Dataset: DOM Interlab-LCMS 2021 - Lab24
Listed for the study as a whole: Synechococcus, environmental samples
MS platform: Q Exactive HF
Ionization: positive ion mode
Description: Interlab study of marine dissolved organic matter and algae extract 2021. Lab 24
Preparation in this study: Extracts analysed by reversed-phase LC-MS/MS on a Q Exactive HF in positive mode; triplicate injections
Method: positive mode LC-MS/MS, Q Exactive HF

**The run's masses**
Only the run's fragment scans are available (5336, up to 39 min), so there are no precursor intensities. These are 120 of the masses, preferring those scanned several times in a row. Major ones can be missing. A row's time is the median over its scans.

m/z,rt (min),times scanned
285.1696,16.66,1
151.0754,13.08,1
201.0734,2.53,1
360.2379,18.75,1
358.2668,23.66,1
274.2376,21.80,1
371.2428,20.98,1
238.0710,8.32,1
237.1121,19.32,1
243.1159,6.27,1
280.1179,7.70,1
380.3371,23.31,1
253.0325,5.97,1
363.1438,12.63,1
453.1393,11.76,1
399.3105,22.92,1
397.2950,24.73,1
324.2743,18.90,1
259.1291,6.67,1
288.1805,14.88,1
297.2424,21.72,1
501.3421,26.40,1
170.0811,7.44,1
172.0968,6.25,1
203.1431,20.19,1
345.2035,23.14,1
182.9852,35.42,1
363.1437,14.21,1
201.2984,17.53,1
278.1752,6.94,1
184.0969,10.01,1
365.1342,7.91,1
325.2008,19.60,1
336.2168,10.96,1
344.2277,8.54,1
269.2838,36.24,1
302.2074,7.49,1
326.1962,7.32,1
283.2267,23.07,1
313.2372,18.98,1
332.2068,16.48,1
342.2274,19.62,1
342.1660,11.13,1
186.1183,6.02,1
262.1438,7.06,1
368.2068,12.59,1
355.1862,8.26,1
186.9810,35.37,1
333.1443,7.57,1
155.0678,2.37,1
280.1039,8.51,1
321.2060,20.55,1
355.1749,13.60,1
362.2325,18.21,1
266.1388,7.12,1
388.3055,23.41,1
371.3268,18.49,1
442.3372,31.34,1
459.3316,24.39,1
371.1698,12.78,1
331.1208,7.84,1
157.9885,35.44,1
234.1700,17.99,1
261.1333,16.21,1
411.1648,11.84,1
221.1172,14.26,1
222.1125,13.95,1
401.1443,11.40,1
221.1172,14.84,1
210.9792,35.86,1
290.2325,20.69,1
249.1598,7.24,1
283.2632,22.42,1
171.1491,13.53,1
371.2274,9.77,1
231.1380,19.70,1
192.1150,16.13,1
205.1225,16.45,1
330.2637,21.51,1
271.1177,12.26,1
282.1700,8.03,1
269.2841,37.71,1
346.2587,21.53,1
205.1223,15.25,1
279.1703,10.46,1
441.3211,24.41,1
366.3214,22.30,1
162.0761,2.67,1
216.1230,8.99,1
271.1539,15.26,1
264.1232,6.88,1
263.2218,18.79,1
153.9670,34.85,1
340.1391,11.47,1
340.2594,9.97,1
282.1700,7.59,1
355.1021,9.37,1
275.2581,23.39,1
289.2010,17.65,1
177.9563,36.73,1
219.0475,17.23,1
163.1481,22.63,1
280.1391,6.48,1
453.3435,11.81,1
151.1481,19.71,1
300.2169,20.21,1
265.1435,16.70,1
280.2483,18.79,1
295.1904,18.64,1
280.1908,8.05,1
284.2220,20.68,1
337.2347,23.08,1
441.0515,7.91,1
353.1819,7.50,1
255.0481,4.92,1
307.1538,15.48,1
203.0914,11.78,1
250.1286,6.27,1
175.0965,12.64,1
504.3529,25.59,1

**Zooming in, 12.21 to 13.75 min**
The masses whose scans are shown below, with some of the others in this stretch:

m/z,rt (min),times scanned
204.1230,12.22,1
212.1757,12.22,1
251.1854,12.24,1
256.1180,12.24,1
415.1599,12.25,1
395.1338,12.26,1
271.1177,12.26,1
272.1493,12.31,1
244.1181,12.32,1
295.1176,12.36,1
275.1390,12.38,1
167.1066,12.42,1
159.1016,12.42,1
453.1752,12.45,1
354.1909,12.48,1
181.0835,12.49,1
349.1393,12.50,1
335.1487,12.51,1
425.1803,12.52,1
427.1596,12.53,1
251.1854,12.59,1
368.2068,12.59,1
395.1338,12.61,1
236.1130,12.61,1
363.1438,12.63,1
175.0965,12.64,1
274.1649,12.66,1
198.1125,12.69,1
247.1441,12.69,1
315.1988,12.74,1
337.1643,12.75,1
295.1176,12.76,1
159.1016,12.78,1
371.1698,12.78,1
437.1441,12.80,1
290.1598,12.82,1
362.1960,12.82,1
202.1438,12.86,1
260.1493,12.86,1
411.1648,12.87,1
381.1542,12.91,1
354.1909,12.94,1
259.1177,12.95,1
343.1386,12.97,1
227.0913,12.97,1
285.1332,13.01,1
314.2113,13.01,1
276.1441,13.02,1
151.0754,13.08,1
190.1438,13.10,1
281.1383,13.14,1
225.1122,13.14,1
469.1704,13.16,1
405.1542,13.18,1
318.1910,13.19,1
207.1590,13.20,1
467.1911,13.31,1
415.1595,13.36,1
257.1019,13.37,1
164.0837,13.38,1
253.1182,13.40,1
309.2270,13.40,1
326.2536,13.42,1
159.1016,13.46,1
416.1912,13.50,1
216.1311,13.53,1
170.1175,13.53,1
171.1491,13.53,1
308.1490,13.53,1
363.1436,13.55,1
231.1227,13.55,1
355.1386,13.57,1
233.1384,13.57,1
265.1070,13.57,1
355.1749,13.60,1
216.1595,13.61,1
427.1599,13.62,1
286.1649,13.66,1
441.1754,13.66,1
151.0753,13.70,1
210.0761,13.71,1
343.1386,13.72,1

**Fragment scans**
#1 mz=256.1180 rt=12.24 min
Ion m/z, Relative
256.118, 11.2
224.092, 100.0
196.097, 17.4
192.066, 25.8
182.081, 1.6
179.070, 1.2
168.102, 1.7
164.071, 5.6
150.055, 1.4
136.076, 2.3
Composition C12H18NO5+; not identified further. (p = 1.00).
Peaks:
m/z 164.071 C9H10NO2+
m/z 192.066 C10H10NO3+
m/z 196.097 C10H14NO3+
m/z 224.092 C11H14NO4+
m/z 256.118 C12H18NO5+ (precursor)

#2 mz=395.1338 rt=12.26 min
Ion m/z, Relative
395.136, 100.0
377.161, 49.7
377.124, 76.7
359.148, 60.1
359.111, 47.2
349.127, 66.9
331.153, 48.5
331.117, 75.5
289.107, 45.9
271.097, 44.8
Likely formula C19H22O9 ([M+H]+, ion C19H23O9+). (p = 0.92).
Peaks:
m/z 271.097 C16H15O4+
m/z 289.107 C16H17O5+
m/z 331.117 C18H19O6+
m/z 377.124 C19H21O8+
m/z 395.136 C19H23O9+ (precursor)

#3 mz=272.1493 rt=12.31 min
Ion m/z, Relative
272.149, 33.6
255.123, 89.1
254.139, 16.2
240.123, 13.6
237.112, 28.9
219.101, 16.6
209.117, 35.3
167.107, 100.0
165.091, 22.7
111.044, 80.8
Composition C13H22NO5+; not identified further. (p = 0.98).
Peaks:
m/z 111.044 C6H7O2+
m/z 165.091 C10H13O2+
m/z 167.107 C10H15O2+
m/z 209.117 C12H17O3+
m/z 219.101 C13H15O3+
m/z 237.112 C13H17O4+
m/z 240.123 C12H18NO4+
m/z 254.139 C13H20NO4+
m/z 255.123 C13H19O5+
m/z 272.149 C13H22NO5+ (precursor)

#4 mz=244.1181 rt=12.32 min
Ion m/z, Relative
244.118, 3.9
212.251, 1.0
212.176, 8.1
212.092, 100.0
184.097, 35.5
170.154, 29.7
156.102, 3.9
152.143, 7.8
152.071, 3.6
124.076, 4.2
Composition C11H18NO5+; not identified further. (p = 0.98).
Peaks:
m/z 124.076 C7H10NO+
m/z 184.097 C9H14NO3+
m/z 212.092 C10H14NO4+
m/z 244.118 C11H18NO5+ (precursor)

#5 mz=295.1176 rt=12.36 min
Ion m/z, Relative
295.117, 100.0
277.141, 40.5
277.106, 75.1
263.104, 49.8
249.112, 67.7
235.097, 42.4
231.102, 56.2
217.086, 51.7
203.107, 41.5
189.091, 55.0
Likely formula C15H18O6 ([M+H]+, ion C15H19O6+). (p = 0.91).
Peaks:
m/z 189.091 C12H13O2+
m/z 203.107 C13H15O2+
m/z 217.086 C13H13O3+
m/z 231.102 C14H15O3+
m/z 235.097 C13H15O4+
m/z 249.112 C14H17O4+
m/z 277.106 C15H17O5+
m/z 295.117 C15H19O6+ (precursor)
Chance of each structure for C15H18O6 [M+H]+:
Merrilactone A, CC12OC3C4(C)C(=O)OCC4(C)C4(CC1O)OC(=O)CC324 (10%)
none of these (90%)

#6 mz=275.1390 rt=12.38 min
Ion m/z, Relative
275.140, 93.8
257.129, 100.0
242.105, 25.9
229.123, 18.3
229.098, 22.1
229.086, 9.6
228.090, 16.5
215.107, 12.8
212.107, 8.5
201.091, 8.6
Likely formula C15H18N2O3 ([M+H]+, ion C15H19N2O3+). (p = 0.84).
Peaks:
m/z 201.091 C13H13O2+
m/z 212.107 C14H14NO+
m/z 215.107 C14H15O2+
m/z 228.090 C13H12N2O2+•
m/z 229.086 C14H13O3+
m/z 229.098 C13H13N2O2+
m/z 242.105 C14H14N2O2+•
m/z 257.129 C15H17N2O2+
m/z 275.140 C15H19N2O3+ (precursor)

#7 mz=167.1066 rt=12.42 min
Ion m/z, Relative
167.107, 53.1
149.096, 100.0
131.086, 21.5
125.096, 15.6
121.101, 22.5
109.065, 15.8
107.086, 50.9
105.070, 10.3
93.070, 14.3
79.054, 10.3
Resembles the [M+H]+ spectrum of Anatoxin A (CC(=O)C1=CCCC2CCC1N2, m/z 166.1226); the precursor differs by +O -HN. 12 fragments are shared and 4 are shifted. That gives C10H14O2 ([M+H]+). Likely change: NH replaced by O (such as amide to acid). The link is tentative.
Peaks:
m/z 79.054 C6H7+
m/z 93.070 C7H9+
m/z 105.070 C8H9+
m/z 107.086 C8H11+
m/z 109.065 C7H9O+
m/z 121.101 C9H13+
m/z 125.096 C8H13O+
m/z 131.086 C10H11+
m/z 149.096 C10H13O+
m/z 167.107 C10H15O2+ (precursor)

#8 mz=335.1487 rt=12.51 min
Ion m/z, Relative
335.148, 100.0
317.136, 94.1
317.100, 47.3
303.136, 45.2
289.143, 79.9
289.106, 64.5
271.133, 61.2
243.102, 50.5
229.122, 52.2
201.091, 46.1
Best ion formula, uncertain: C18H23O6+. (p = 0.90).
Peaks:
m/z 201.091 C13H13O2+
m/z 229.122 C15H17O2+
m/z 243.102 C15H15O3+
m/z 271.133 C17H19O3+
m/z 289.143 C17H21O4+
m/z 335.148 C18H23O6+ (precursor)

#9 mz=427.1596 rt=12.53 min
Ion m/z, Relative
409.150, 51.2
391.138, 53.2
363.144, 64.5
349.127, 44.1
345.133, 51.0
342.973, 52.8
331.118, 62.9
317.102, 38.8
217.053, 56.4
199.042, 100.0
Best ion formula, uncertain: C20H27O10+. (p = 0.72).
Peaks:
m/z 317.102 C17H17O6+
m/z 331.118 C18H19O6+
m/z 345.133 C19H21O6+
m/z 363.144 C19H23O7+
m/z 391.138 C20H23O8+
m/z 409.150 C20H25O9+

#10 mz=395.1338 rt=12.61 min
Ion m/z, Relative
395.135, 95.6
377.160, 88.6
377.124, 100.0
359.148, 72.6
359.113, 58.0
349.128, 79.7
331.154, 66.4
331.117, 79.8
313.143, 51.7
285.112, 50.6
Likely formula C19H22O9 ([M+H]+, ion C19H23O9+). (p = 0.93).
Peaks:
m/z 285.112 C17H17O4+
m/z 331.117 C18H19O6+
m/z 349.128 C18H21O7+
m/z 359.113 C19H19O7+
m/z 377.124 C19H21O8+
m/z 395.135 C19H23O9+ (precursor)

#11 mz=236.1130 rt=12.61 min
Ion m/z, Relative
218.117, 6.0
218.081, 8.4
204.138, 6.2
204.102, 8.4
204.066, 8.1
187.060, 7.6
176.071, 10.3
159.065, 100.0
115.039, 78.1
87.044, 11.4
Composition C9H18NO6+; not identified further. (p = 0.99).
Peaks:
m/z 87.044 C4H7O2+
m/z 115.039 C5H7O3+
m/z 159.065 C7H11O4+
m/z 187.060 C8H11O5+
Chance of each structure for C9H14O6 [M+NH4]+:
triacetin, CC(=O)OCC(COC(C)=O)OC(C)=O (14%)
none of these (86%)

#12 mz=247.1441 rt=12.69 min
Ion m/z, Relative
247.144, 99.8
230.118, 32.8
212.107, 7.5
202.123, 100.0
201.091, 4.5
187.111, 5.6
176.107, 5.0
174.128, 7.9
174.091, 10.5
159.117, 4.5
Composition C14H19N2O2+; not identified further. (p = 1.00).
Peaks:
m/z 159.117 C12H15+
m/z 174.091 C11H12NO+
m/z 174.128 C12H16N+
m/z 176.107 C11H14NO+
m/z 187.111 C13H15O+
m/z 201.091 C13H13O2+
m/z 202.123 C13H16NO+
m/z 212.107 C14H14NO+
m/z 230.118 C14H16NO2+
m/z 247.144 C14H19N2O2+ (precursor)

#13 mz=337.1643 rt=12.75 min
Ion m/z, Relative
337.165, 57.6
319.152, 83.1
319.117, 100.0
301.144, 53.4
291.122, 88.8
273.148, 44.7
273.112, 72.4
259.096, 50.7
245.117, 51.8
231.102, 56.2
Likely formula C18H24O6 ([M+H]+, ion C18H25O6+). (p = 0.88).
Peaks:
m/z 231.102 C14H15O3+
m/z 245.117 C15H17O3+
m/z 259.096 C15H15O4+
m/z 273.112 C16H17O4+
m/z 273.148 C17H21O3+
m/z 291.122 C16H19O5+
m/z 301.144 C18H21O4+
m/z 337.165 C18H25O6+ (precursor)

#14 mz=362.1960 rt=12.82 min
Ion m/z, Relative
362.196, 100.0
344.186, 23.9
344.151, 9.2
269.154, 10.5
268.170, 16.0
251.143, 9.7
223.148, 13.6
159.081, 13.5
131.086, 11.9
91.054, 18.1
Composition C20H28NO5+; not identified further. (p = 1.00).
Peaks:
m/z 91.054 C7H7+
m/z 131.086 C10H11+
m/z 159.081 C11H11O+
m/z 223.148 C17H19+
m/z 251.143 C18H19O+
m/z 268.170 C18H22NO+
m/z 269.154 C18H21O2+
m/z 344.186 C20H26NO4+
m/z 362.196 C20H28NO5+ (precursor)

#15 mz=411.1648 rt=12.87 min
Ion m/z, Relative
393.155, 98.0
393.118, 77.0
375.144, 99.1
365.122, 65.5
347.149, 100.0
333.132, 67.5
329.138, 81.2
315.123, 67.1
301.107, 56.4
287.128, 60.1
Likely formula C20H26O9 ([M+H]+, ion C20H27O9+). (p = 0.95).
Peaks:
m/z 287.128 C17H19O4+
m/z 301.107 C17H17O5+
m/z 315.123 C18H19O5+
m/z 329.138 C19H21O5+
m/z 347.149 C19H23O6+
m/z 375.144 C20H23O7+
m/z 393.155 C20H25O8+

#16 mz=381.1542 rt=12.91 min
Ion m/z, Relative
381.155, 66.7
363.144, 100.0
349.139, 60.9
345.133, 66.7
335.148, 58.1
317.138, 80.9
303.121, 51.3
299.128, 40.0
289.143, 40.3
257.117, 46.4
Likely formula C19H24O8 ([M+H]+, ion C19H25O8+). (p = 0.86).
Peaks:
m/z 257.117 C16H17O3+
m/z 289.143 C17H21O4+
m/z 299.128 C18H19O4+
m/z 317.138 C18H21O5+
m/z 335.148 C18H23O6+
m/z 345.133 C19H21O6+
m/z 363.144 C19H23O7+
m/z 381.155 C19H25O8+ (precursor)

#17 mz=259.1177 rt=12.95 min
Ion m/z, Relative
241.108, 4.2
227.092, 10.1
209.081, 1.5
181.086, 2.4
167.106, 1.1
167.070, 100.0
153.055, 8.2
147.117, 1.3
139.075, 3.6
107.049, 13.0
Likely formula C12H18O6 ([M+H]+, ion C12H19O6+). (p = 0.96).
Peaks:
m/z 107.049 C7H7O+
m/z 153.055 C8H9O3+
m/z 167.070 C9H11O3+
m/z 227.092 C11H15O5+
m/z 241.108 C12H17O5+

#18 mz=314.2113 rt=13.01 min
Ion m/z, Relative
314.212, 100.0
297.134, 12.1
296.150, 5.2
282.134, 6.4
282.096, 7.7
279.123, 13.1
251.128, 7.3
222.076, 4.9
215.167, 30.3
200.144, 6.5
No formula scored well. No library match.

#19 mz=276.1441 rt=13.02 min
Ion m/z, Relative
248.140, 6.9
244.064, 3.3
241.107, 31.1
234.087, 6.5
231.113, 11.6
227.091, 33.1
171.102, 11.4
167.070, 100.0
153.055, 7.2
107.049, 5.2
Comes out with scan 17, and together they fit one molecule, C12H18O6, as [M+H]+ there and [M+NH4]+ here. That would make the ion C12H22NO6+.
Peaks:
m/z 107.049 C7H7O+
m/z 167.070 C9H11O3+
m/z 171.102 C9H15O3+
m/z 227.091 C11H15O5+
m/z 241.107 C12H17O5+

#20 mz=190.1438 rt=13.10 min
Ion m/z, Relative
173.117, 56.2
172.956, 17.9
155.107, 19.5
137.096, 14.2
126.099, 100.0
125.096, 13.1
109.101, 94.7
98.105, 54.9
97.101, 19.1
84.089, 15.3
Likely formula C9H16O3 ([M+NH4]+, ion C9H20NO3+). (p = 0.99).
Peaks:
m/z 97.101 C7H13+
m/z 109.101 C8H13+
m/z 125.096 C8H13O+
m/z 137.096 C9H13O+
m/z 155.107 C9H15O2+
m/z 173.117 C9H17O3+

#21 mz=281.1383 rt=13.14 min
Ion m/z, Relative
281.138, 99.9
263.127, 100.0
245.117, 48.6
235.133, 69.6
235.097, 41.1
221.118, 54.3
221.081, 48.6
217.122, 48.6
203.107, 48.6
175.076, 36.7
Likely formula C15H20O5 ([M+H]+, ion C15H21O5+). (p = 0.85).
Peaks:
m/z 175.076 C11H11O2+
m/z 203.107 C13H15O2+
m/z 217.122 C14H17O2+
m/z 221.081 C12H13O4+
m/z 221.118 C13H17O3+
m/z 235.097 C13H15O4+
m/z 235.133 C14H19O3+
m/z 245.117 C15H17O3+
m/z 263.127 C15H19O4+
m/z 281.138 C15H21O5+ (precursor)

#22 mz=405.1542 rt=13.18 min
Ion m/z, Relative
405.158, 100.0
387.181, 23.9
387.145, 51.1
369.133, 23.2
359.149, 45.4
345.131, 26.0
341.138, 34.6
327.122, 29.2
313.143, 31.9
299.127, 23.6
Best ion formula, uncertain: C21H25O8+. May be an in-source fragment. (p = 0.84).
Peaks:
m/z 299.127 C18H19O4+
m/z 313.143 C19H21O4+
m/z 341.138 C20H21O5+
m/z 359.149 C20H23O6+
m/z 369.133 C21H21O6+
m/z 387.145 C21H23O7+
m/z 405.158 C21H25O8+ (precursor)

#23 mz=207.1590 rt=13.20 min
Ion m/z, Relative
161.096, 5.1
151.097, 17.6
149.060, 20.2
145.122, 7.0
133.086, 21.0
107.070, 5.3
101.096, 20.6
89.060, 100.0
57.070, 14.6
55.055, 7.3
Best structure, with high confidence: Triethylene glycol monobutyl ether, CCCCOCCOCCOCCO (C10H22O4, [M+H]+). (p = 0.93).
Peaks:
m/z 55.055 C4H7+
m/z 57.070 C4H9+ (piece *CCCC)
m/z 89.060 C4H9O2+ (piece *CCOCCO)
m/z 101.096 C6H13O+ (piece *CCOCCCC)
m/z 107.070 C4H11O3+ (piece *OCCOCCO)
m/z 133.086 C6H13O3+ (piece *CCOCCOCCO)
m/z 145.122 C8H17O2+ (piece *CCOCCOCCCC)
m/z 151.097 C6H15O4+ (piece *OCCOCCOCCO)
Chance of each structure for C10H22O4 [M+H]+:
Triethylene glycol monobutyl ether, CCCCOCCOCCOCCO (93%)
none of these (7%)

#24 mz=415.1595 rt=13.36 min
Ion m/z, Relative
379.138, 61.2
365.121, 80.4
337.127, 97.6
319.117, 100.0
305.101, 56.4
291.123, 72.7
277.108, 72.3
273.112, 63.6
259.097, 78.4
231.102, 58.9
Likely formula C19H26O10 ([M+H]+, ion C19H27O10+). (p = 0.81).
Peaks:
m/z 231.102 C14H15O3+
m/z 273.112 C16H17O4+
m/z 277.108 C15H17O5+
m/z 291.123 C16H19O5+
m/z 305.101 C16H17O6+
m/z 319.117 C17H19O6+

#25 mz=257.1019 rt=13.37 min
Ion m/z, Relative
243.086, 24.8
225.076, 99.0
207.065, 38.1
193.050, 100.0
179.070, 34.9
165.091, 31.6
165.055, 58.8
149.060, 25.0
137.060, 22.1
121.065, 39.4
Likely formula C12H16O6 ([M+H]+, ion C12H17O6+). (p = 0.98).
Peaks:
m/z 121.065 C8H9O+
m/z 137.060 C8H9O2+
m/z 149.060 C9H9O2+
m/z 165.055 C9H9O3+
m/z 165.091 C10H13O2+
m/z 179.070 C10H11O3+
m/z 193.050 C10H9O4+
m/z 207.065 C11H11O4+
m/z 225.076 C11H13O5+
m/z 243.086 C11H15O6+

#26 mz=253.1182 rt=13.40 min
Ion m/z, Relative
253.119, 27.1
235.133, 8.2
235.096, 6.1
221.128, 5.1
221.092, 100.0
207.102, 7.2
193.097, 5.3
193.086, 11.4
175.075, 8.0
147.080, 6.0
Likely formula C12H16N2O4 ([M+H]+, ion C12H17N2O4+). (p = 0.98).
Peaks:
m/z 147.080 C10H11O+
m/z 175.075 C11H11O2+
m/z 193.086 C11H13O3+
m/z 193.097 C10H13N2O2+
m/z 221.092 C11H13N2O3+
m/z 253.119 C12H17N2O4+ (precursor)

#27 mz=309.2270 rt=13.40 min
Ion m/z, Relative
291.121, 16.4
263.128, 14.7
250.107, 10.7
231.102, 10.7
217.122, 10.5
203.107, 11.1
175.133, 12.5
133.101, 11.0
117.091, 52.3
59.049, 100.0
Likely formula C15H32O6 ([M+H]+, ion C15H33O6+). (p = 0.93).
Peaks:
m/z 59.049 C3H7O+
m/z 117.091 C6H13O2+
m/z 133.101 C10H13+
m/z 175.133 C9H19O3+

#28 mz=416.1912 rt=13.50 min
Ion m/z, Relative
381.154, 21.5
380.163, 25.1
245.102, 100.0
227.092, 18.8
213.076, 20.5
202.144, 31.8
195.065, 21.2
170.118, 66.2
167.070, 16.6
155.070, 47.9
Composition C19H30NO9+; not identified further. (p = 1.00).
Peaks:
m/z 155.070 C8H11O3+
m/z 167.070 C9H11O3+
m/z 170.118 C9H16NO2+
m/z 195.065 C10H11O4+
m/z 202.144 C10H20NO3+
m/z 213.076 C10H13O5+
m/z 227.092 C11H15O5+
m/z 245.102 C11H17O6+
m/z 381.154 C19H25O8+

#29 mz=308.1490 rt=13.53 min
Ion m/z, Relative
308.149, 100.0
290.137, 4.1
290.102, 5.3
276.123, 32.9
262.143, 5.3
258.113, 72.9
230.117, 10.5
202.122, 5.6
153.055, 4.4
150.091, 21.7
Likely formula C16H21NO5 ([M+H]+, ion C16H22NO5+). (p = 0.91).
Peaks:
m/z 150.091 C9H12NO+
m/z 153.055 C8H9O3+
m/z 202.122 C13H16NO+
m/z 230.117 C14H16NO2+
m/z 258.113 C15H16NO3+
m/z 262.143 C15H20NO3+
m/z 276.123 C15H18NO4+
m/z 308.149 C16H22NO5+ (precursor)

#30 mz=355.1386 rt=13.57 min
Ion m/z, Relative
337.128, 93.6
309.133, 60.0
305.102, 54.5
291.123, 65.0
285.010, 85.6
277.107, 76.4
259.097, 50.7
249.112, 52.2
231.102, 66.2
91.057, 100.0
Likely formula C17H22O8 ([M+H]+, ion C17H23O8+). (p = 0.97).
Peaks:
m/z 231.102 C14H15O3+
m/z 249.112 C14H17O4+
m/z 259.097 C15H15O4+
m/z 277.107 C15H17O5+
m/z 291.123 C16H19O5+
m/z 305.102 C16H17O6+
m/z 309.133 C16H21O6+
m/z 337.128 C17H21O7+

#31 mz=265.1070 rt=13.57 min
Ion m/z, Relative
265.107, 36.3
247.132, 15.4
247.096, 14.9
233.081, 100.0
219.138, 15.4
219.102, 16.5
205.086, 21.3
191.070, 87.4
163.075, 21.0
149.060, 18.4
Composition C14H17O5+; not identified further. (p = 1.00).
Peaks:
m/z 149.060 C9H9O2+
m/z 163.075 C10H11O2+
m/z 191.070 C11H11O3+
m/z 205.086 C12H13O3+
m/z 219.102 C13H15O3+
m/z 233.081 C13H13O4+
m/z 247.096 C14H15O4+
m/z 265.107 C14H17O5+ (precursor)

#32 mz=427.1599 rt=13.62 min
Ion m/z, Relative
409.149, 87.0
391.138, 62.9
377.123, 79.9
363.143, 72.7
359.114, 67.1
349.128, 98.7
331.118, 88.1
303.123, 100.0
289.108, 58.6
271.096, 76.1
Likely formula C20H26O10 ([M+H]+, ion C20H27O10+). (p = 0.96).
Peaks:
m/z 289.108 C16H17O5+
m/z 303.123 C17H19O5+
m/z 331.118 C18H19O6+
m/z 349.128 C18H21O7+
m/z 363.143 C19H23O7+
m/z 377.123 C19H21O8+
m/z 391.138 C20H23O8+
m/z 409.149 C20H25O9+

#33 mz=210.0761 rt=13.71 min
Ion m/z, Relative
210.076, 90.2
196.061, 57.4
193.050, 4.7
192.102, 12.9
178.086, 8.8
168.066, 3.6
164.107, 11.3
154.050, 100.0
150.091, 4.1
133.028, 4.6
Likely formula C10H11NO4 ([M+H]+, ion C10H12NO4+). (p = 0.75).
Peaks:
m/z 133.028 C8H5O2+
m/z 154.050 C7H8NO3+
m/z 193.050 C10H9O4+
m/z 196.061 C9H10NO4+
m/z 210.076 C10H12NO4+ (precursor)

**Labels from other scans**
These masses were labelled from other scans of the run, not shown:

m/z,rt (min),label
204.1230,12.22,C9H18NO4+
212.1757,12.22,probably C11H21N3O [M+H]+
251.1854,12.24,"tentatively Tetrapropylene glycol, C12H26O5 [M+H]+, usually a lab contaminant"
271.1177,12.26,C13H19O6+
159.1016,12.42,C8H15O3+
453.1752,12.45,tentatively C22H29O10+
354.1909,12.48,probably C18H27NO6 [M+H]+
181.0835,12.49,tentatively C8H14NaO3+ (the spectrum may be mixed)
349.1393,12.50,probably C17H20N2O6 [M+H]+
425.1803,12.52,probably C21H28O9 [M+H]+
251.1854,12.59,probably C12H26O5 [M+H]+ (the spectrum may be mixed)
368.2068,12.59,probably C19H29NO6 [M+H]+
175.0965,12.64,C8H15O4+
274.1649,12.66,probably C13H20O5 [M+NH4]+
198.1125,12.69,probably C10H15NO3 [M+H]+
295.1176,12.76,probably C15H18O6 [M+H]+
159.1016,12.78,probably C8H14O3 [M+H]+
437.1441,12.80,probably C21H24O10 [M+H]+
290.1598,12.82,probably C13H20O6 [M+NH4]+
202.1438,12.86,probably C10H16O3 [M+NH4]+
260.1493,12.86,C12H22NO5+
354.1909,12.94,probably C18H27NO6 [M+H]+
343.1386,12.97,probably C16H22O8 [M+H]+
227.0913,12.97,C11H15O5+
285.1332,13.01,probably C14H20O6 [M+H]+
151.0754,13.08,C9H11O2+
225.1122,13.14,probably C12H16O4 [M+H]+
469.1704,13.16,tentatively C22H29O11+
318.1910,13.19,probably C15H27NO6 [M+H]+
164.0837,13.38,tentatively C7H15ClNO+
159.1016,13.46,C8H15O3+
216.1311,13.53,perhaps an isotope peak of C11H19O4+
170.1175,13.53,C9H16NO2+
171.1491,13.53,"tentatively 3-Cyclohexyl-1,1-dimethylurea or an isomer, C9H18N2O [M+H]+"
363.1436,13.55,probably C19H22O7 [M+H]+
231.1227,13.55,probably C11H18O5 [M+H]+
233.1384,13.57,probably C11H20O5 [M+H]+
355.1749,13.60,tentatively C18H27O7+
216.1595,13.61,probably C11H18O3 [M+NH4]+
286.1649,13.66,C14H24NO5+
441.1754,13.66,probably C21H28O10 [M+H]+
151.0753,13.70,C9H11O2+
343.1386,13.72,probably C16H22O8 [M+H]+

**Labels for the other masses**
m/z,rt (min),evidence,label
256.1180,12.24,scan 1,C12H18NO5+
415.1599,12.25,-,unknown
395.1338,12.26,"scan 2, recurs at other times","probably C19H22O9 [M+H]+ (perhaps background, or a peak's tail)"
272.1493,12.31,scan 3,C13H22NO5+
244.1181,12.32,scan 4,C11H18NO5+
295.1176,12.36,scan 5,probably C15H18O6 [M+H]+
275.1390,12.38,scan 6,probably C15H18N2O3 [M+H]+
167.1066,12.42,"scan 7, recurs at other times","probably C10H14O2 [M+H]+ (perhaps background, or a peak's tail)"
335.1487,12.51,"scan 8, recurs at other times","tentatively C18H23O6+ (perhaps background, or a peak's tail)"
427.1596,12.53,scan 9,tentatively C20H27O10+
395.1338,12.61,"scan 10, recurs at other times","probably C19H22O9 [M+H]+ (perhaps background, or a peak's tail)"
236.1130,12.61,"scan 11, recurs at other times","C9H18NO6+ (perhaps background, or a peak's tail)"
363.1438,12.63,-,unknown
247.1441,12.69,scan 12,C14H19N2O2+
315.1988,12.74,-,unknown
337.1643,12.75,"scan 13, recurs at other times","probably C18H24O6 [M+H]+ (perhaps background, or a peak's tail)"
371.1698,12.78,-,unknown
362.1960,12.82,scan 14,C20H28NO5+
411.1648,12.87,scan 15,probably C20H26O9 [M+H]+
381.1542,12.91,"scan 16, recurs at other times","probably C19H24O8 [M+H]+ (perhaps background, or a peak's tail)"
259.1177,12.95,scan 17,probably C12H18O6 [M+H]+
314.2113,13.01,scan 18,unknown
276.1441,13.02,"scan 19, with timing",probably [M+NH4]+ of the molecule that gives 259.1177 (C12H18O6)
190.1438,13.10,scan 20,probably C9H16O3 [M+NH4]+
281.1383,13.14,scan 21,probably C15H20O5 [M+H]+
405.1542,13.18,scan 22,tentatively C21H25O8+
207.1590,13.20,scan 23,"Triethylene glycol monobutyl ether, C10H22O4 [M+H]+, usually a lab contaminant"
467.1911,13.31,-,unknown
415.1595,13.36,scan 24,probably C19H26O10 [M+H]+
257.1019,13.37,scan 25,probably C12H16O6 [M+H]+
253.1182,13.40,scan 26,probably C12H16N2O4 [M+H]+
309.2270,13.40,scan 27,probably C15H32O6 [M+H]+
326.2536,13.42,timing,probably [M+NH4]+ of the molecule that gives 309.2270 (C15H32O6)
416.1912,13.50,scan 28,C19H30NO9+
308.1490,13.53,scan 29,probably C16H21NO5 [M+H]+
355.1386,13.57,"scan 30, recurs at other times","probably C17H22O8 [M+H]+ (perhaps background, or a peak's tail)"
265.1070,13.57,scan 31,C14H17O5+
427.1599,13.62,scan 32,probably C20H26O10 [M+H]+
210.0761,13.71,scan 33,probably C10H11NO4 [M+H]+

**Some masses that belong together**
- At 12.95 min, 2 masses probably come from one molecule, C12H18O6: 259.1177 [M+H]+ and 276.1441 [M+NH4]+.
- At 13.40 min, 2 masses probably come from one molecule, C15H32O6: 309.2270 [M+H]+ and 326.2536 [M+NH4]+.